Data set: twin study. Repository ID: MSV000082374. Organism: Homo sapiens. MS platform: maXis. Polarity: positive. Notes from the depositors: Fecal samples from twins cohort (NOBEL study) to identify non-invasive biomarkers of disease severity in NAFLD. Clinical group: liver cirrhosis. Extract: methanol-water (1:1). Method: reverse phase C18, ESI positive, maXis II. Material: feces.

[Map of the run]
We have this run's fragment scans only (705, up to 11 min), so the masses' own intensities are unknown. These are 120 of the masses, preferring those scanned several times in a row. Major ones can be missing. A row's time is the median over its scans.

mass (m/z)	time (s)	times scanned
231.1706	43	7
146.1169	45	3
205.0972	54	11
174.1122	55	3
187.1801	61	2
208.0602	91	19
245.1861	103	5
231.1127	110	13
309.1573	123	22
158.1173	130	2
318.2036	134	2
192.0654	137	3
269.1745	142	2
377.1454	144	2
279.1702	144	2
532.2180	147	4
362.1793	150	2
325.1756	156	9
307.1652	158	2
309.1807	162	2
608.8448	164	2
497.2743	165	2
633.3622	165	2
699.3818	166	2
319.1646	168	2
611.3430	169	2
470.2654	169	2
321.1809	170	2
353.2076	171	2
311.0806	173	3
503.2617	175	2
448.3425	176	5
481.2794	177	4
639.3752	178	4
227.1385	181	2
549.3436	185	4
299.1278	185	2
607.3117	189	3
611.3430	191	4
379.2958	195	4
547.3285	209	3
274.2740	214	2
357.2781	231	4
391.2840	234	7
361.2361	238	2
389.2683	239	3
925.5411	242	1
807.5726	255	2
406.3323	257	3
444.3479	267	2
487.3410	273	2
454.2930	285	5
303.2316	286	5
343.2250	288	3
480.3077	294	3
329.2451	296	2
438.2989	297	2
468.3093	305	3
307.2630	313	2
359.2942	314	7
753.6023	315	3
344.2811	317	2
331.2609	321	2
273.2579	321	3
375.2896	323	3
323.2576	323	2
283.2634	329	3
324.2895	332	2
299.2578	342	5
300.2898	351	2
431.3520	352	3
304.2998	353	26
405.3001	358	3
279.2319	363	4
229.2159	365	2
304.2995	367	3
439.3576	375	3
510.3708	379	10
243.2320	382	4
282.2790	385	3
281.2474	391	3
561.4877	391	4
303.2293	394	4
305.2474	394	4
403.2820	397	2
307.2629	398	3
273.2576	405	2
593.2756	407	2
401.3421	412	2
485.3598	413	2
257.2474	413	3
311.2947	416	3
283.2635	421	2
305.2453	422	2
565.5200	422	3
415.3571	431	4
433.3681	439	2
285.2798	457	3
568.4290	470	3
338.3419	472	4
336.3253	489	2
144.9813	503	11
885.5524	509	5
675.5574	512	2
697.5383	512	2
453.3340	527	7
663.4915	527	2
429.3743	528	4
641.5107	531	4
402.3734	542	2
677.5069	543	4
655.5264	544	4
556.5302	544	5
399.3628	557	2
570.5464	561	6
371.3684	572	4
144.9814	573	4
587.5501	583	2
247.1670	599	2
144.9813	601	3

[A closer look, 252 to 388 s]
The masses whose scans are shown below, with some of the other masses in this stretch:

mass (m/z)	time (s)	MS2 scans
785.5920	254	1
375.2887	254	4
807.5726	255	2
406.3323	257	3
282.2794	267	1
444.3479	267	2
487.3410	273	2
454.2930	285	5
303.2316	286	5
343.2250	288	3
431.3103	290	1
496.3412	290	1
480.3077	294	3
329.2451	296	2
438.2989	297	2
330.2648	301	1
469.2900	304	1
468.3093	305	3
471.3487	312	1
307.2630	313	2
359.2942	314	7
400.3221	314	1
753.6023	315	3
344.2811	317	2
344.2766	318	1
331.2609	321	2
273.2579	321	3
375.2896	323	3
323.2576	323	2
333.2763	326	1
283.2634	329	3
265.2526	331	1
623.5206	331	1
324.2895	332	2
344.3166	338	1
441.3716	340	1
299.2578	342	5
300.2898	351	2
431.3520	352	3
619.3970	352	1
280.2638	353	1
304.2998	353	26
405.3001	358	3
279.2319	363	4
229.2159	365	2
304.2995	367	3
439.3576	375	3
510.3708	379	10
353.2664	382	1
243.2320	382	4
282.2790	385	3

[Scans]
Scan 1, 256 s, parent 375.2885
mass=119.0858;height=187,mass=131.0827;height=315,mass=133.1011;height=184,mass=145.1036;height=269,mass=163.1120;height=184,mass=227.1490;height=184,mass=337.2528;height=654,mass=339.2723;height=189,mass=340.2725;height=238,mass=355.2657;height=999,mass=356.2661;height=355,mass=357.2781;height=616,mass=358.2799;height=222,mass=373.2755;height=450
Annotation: Losses from the precursor: H2O to 357.2781. Ion formula C24H39O3+; adduct and structure open. This scan alone may not settle the call.

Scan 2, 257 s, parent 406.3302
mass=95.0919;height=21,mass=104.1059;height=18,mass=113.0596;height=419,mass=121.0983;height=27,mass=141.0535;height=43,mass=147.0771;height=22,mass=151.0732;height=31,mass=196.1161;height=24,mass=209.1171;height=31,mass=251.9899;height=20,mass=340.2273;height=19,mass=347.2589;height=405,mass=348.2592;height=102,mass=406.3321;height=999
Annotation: Fragment formulas: 347.2589 C22H35O3+, 141.0535 C7H9O3+, 113.0596 C6H9O2+. Ion formula probably C25H44NO3+. Estimated probability 0.83.

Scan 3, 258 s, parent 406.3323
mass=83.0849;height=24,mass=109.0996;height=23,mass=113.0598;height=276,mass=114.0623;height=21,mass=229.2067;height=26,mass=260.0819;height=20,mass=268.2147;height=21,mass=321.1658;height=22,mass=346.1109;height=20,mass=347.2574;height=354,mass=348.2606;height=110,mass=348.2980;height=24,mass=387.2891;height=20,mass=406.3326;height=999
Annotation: Losses from the precursor: C3H9N to 347.2574. Ion formula probably C25H44NO3+. Estimated probability 0.83.

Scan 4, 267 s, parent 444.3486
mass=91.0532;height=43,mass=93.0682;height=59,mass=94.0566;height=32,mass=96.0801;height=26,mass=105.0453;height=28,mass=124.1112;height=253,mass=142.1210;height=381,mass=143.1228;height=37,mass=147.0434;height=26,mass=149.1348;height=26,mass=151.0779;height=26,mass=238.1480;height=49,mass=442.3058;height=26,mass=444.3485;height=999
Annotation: Ion formula C28H46NO3+; adduct and structure open. This scan alone may not settle the call.

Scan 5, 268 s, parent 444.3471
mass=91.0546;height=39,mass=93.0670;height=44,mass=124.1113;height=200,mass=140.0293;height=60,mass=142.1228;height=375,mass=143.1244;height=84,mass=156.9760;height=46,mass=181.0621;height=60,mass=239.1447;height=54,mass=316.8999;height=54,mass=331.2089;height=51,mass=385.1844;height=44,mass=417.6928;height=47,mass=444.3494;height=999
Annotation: Low-mass fragments fit 142.1228 C8H16NO+, 124.1113 C8H14N+, 91.0546 C7H7+. No formula scored well. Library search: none.

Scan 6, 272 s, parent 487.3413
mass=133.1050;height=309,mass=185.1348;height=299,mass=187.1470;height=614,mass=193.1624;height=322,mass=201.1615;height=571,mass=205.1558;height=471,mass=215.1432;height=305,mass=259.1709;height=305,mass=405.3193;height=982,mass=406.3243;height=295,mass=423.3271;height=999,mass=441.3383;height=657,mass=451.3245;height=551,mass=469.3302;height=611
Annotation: Losses from the precursor: H2O to 469.3302. Ion formula C30H47O5+; adduct and structure open. This scan alone may not settle the call.

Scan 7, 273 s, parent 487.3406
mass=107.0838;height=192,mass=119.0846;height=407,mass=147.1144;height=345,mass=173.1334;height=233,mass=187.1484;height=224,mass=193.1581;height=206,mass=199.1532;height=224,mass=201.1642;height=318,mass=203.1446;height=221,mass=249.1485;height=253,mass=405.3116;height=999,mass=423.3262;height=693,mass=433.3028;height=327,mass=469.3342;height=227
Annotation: Ion formula C30H47O5+; adduct and structure open. Estimated probability 1.00. Likely class: Prenol lipids.

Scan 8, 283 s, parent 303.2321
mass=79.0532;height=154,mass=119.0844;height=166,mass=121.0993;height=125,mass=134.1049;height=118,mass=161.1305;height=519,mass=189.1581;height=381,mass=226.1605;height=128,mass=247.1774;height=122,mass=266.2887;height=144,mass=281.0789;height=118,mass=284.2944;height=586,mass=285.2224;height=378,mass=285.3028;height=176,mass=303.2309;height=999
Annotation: Ion formula C20H31O2+; adduct and structure open. Much of the strong signal is not assigned to this ion.

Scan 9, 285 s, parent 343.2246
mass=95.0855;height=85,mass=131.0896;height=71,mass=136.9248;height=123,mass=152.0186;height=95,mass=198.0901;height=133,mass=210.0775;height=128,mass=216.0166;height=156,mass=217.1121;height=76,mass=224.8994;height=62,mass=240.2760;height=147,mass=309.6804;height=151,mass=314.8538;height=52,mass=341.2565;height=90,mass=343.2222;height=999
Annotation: Ion formula probably C20H32NaO3+. This scan alone may not settle the call.

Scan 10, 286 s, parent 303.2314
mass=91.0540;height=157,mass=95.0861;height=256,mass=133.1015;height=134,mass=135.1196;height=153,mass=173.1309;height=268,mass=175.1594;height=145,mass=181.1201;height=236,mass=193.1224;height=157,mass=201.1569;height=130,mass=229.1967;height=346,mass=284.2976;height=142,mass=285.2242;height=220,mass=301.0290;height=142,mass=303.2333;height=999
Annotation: Low-mass fragments fit 133.1015 C10H13+, 95.0861 C7H11+, 91.0540 C7H7+. Often a marker: 91.0540 (benzyl or tropylium); isomers are possible. No formula scored well. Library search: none.

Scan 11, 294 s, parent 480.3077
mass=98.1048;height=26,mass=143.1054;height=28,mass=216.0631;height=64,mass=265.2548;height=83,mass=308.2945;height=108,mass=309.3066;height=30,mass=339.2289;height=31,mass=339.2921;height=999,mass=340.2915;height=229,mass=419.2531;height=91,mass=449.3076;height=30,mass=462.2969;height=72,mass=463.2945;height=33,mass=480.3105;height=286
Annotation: Ion formula C23H47NO7P+; adduct and structure open. This scan alone may not settle the call.

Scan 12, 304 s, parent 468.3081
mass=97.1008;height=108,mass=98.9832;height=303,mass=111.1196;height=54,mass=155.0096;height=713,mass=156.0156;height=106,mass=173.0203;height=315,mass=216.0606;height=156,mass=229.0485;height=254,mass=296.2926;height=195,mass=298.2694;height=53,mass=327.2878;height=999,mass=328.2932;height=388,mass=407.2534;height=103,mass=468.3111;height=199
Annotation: Level 3: LPE 17:0 | C22H46NO7P | [M+H]+. Branching and the place of the chain on the backbone are not determined.

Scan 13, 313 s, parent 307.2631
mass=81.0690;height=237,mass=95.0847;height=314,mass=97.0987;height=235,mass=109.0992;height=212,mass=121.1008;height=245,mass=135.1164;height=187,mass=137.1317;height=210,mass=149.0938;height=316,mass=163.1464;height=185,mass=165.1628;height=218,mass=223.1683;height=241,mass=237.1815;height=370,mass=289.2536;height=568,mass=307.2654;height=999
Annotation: Low-mass fragments fit 165.1628 C12H21+, 137.1317 C10H17+, 121.1008 C9H13+, 95.0847 C7H11+, 81.0690 C6H9+. No formula scored well. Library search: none.

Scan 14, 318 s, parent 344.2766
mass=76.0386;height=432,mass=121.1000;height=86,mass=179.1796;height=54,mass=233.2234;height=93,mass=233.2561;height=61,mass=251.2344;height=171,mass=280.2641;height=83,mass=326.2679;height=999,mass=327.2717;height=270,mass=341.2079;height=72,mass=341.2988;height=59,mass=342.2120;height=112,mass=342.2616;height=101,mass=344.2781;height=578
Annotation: Ion formula C19H38NO4+; adduct and structure open. This scan alone may not settle the call. Estimated probability 0.91.

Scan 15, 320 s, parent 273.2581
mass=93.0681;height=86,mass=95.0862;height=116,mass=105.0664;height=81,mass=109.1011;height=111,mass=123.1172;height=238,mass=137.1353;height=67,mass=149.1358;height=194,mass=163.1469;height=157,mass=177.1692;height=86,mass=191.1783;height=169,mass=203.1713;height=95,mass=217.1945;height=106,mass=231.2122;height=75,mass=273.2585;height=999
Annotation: Losses from the precursor: C4H8 to 217.1945. Ion formula C20H33+; adduct and structure open.

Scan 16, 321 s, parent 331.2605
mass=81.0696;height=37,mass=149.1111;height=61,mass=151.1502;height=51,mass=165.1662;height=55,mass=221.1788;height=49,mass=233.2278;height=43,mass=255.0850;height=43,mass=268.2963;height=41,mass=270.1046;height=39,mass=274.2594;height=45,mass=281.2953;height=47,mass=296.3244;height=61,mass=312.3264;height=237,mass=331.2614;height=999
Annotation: Low-mass fragments fit 81.0696 C6H9+. No formula scored well. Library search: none.

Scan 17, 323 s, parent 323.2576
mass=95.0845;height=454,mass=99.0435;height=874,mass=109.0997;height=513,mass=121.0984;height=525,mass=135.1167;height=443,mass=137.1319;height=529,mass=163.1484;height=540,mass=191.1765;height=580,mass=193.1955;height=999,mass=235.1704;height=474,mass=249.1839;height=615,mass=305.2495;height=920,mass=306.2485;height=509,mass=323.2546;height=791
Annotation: Ion formula C20H35O3+; adduct and structure open.

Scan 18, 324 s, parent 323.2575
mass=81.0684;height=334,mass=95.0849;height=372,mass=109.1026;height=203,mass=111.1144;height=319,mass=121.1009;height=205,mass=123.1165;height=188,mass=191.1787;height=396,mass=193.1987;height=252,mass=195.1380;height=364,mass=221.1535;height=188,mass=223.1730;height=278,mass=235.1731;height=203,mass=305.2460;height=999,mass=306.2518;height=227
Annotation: Losses from the precursor: H2O to 305.2460. Ranked ion formulas (unconfirmed): C20H35O3+ 0.86. If right, neutral C20H34O3, [M+H]+. If C20H35O3+: assigned ions: 305.2460 C20H33O2+, 191.1787 C14H23+. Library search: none.

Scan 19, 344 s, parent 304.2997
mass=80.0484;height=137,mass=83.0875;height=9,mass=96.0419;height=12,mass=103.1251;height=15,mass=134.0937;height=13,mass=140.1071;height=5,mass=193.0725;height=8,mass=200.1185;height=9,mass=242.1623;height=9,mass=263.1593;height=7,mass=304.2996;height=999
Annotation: Ion formula C21H38N+; adduct and structure open. Estimated probability 1.00. Likely class: Pyridines and derivatives.

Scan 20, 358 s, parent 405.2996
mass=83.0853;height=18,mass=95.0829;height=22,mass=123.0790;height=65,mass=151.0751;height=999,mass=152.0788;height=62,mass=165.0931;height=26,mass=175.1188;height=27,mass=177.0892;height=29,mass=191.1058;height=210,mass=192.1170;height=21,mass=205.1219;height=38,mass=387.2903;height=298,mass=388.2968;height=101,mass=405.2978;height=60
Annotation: Fragment formulas: 387.2903 C25H39O3+, 191.1058 C12H15O2+, 151.0751 C9H11O2+. Ion formula C25H41O4+; adduct and structure open. Estimated probability 1.00. Likely class: Prenol lipids.

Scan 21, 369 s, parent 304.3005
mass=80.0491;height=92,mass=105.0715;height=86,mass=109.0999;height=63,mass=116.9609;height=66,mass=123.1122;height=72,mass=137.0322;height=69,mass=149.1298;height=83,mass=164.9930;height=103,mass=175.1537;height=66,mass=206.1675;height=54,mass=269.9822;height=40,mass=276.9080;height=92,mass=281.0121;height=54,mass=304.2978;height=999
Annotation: Ion formula C21H38N+; adduct and structure open. This scan alone may not settle the call.

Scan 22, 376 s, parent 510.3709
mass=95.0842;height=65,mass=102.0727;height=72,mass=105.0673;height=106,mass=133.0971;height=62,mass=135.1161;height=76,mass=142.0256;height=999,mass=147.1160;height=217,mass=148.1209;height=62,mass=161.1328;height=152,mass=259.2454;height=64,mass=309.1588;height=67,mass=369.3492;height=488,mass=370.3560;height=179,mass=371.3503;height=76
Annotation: Losses from the precursor: C2H8NO4P to 369.3492. Peaks explained: 369.3492 C27H45+, 142.0256 C2H9NO4P+. Likely CC(C)CCCC(C)C1CCC2C3CC=C4CC(OP(=O)(O)OCCN)CCC4(C)C3CCC12C or a close isomer (C29H52NO4P, [M+H]+). Estimated probability 0.75. Likely class: Steroids and steroid derivatives.
Ranked candidates:
CC(C)CCCC(C)C1CCC2C3CC=C4CC(OP(=O)(O)OCCN)CCC4(C)C3CCC12C as [M+H]+, p=0.22
CC(C)CCCC(C)C1CCC2C3CC=C4CC(OP5(=O)OCCO5)CCC4(C)C3CCC12C as [M+NH4]+, p=0.07
something else, p=0.71

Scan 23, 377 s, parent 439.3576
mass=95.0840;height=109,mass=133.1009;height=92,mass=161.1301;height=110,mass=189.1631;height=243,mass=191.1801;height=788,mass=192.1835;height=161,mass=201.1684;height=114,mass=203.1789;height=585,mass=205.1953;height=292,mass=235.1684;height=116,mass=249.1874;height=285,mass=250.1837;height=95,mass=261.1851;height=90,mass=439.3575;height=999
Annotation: Ion formula C30H47O2+; adduct and structure open. This scan alone may not settle the call.

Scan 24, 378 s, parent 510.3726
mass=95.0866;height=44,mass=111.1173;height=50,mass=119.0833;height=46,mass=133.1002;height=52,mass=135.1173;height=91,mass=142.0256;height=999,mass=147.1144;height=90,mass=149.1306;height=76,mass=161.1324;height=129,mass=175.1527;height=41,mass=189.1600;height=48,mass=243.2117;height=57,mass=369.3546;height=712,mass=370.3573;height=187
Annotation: Losses from the precursor: C2H8NO4P to 369.3546. Likely CC(C)CCCC(C)C1CCC2C3CC=C4CC(OP(=O)(O)OCCN)CCC4(C)C3CCC12C or a close isomer (C29H52NO4P, [M+H]+). Estimated probability 0.75. Likely class: Steroids and steroid derivatives.
Ranked candidates for C29H52NO4P [M+H]+:
CC(C)CCCC(C)C1CCC2C3CC=C4CC(OP(=O)(O)OCCN)CCC4(C)C3CCC12C, p=0.35
something else, p=0.65

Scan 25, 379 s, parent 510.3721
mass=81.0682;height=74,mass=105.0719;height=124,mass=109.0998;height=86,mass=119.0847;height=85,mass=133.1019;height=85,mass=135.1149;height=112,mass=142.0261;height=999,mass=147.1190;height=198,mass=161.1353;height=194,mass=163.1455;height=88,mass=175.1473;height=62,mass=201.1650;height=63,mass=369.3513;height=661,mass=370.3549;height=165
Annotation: Losses from the precursor: C2H8NO4P to 369.3513. Fragment formulas: 369.3513 C27H45+, 175.1473 C13H19+, 142.0261 C2H9NO4P+, 119.0847 C9H11+, 109.0998 C8H13+. Likely CC(C)CCCC(C)C1CCC2C3CC=C4CC(OP(=O)(O)OCCN)CCC4(C)C3CCC12C or a close isomer (C29H52NO4P, [M+H]+). Estimated probability 0.74. Likely class: Steroids and steroid derivatives.
Ranked candidates for C29H52NO4P [M+H]+:
CC(C)CCCC(C)C1CCC2C3CC=C4CC(OP(=O)(O)OCCN)CCC4(C)C3CCC12C, p=0.34
something else, p=0.66

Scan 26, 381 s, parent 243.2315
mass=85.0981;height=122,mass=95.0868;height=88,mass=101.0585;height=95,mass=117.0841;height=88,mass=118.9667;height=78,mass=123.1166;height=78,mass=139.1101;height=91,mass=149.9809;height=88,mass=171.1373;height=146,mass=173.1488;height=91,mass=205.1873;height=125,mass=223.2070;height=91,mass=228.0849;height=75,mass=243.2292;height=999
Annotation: Ion C15H31O2+, likely [M+H]+ of C15H30O2; structure open.

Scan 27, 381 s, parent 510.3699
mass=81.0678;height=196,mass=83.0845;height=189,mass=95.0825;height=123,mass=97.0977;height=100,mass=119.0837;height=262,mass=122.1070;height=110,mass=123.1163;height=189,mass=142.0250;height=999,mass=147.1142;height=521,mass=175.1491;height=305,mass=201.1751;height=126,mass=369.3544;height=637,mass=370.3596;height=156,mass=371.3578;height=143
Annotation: Ion formula C29H53NO4P+; adduct and structure open. This scan alone may not settle the call.

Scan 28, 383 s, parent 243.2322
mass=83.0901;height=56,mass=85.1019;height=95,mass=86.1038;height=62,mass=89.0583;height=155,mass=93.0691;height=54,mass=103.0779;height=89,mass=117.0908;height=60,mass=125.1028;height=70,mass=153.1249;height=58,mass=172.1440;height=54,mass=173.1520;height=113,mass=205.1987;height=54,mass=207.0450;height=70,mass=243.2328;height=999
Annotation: Low-mass fragments fit 89.0583 C4H9O2+. Often a marker: 89.0583 (polyethylene glycol unit); isomers are possible. No formula scored well. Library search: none.

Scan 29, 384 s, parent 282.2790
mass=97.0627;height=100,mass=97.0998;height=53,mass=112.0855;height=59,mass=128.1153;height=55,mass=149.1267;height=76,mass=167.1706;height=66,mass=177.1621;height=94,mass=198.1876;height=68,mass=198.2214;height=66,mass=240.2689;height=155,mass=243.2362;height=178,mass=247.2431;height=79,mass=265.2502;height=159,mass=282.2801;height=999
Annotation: Losses from the precursor: C2H2O to 240.2689. Ion formula probably C18H36NO+.

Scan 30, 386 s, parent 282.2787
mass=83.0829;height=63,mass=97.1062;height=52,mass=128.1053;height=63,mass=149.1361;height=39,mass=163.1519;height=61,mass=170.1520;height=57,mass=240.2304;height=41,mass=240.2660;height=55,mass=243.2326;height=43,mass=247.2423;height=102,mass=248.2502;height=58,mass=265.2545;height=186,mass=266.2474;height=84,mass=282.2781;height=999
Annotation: Losses from the precursor: H2O + NH3 to 247.2423, C3H6 to 240.2304. Ion formula C18H36NO+; adduct and structure open.

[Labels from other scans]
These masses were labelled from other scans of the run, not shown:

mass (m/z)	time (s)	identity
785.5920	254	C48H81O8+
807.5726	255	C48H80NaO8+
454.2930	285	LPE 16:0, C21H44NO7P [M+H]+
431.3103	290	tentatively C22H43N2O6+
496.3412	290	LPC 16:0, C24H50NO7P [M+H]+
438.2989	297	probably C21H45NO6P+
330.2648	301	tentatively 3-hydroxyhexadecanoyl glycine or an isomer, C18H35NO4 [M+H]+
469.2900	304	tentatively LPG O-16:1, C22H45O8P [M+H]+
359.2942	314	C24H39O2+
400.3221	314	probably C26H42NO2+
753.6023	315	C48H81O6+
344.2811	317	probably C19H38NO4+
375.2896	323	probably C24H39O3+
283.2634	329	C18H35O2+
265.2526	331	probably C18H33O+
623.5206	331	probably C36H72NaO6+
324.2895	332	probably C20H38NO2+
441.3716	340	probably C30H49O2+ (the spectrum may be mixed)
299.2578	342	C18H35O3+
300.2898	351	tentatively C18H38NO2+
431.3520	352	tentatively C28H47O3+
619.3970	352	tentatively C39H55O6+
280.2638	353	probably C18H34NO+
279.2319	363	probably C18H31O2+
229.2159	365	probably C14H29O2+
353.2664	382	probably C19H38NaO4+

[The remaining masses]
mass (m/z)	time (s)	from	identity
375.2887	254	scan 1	probably C24H39O3+
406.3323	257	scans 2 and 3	tentatively C25H44NO3+
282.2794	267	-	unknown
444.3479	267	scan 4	probably C28H46NO3+
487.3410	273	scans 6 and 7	probably C30H47O5+
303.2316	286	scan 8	probably C20H31O2+ (the spectrum may be mixed)
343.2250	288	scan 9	tentatively C20H32NaO3+
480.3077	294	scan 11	probably C23H47NO7P+
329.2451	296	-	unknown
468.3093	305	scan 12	LPE 17:0, C22H46NO7P [M+H]+
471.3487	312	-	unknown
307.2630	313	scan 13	unknown
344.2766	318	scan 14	probably C19H38NO4+
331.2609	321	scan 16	unknown
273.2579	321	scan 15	probably C20H33+
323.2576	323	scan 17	probably C20H35O3+
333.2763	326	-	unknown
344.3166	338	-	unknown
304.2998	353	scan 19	C21H38N+
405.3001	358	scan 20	C25H41O4+
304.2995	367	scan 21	probably C21H38N+
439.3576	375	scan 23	probably C30H47O2+
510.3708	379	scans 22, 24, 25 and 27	likely CC(C)CCCC(C)C1CCC2C3CC=C4CC(OP(=O)(O)OCCN)CCC4(C)C3CCC12C or an isomer, C29H52NO4P [M+H]+
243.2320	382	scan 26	probably C15H30O2 [M+H]+
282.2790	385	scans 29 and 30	tentatively C18H36NO+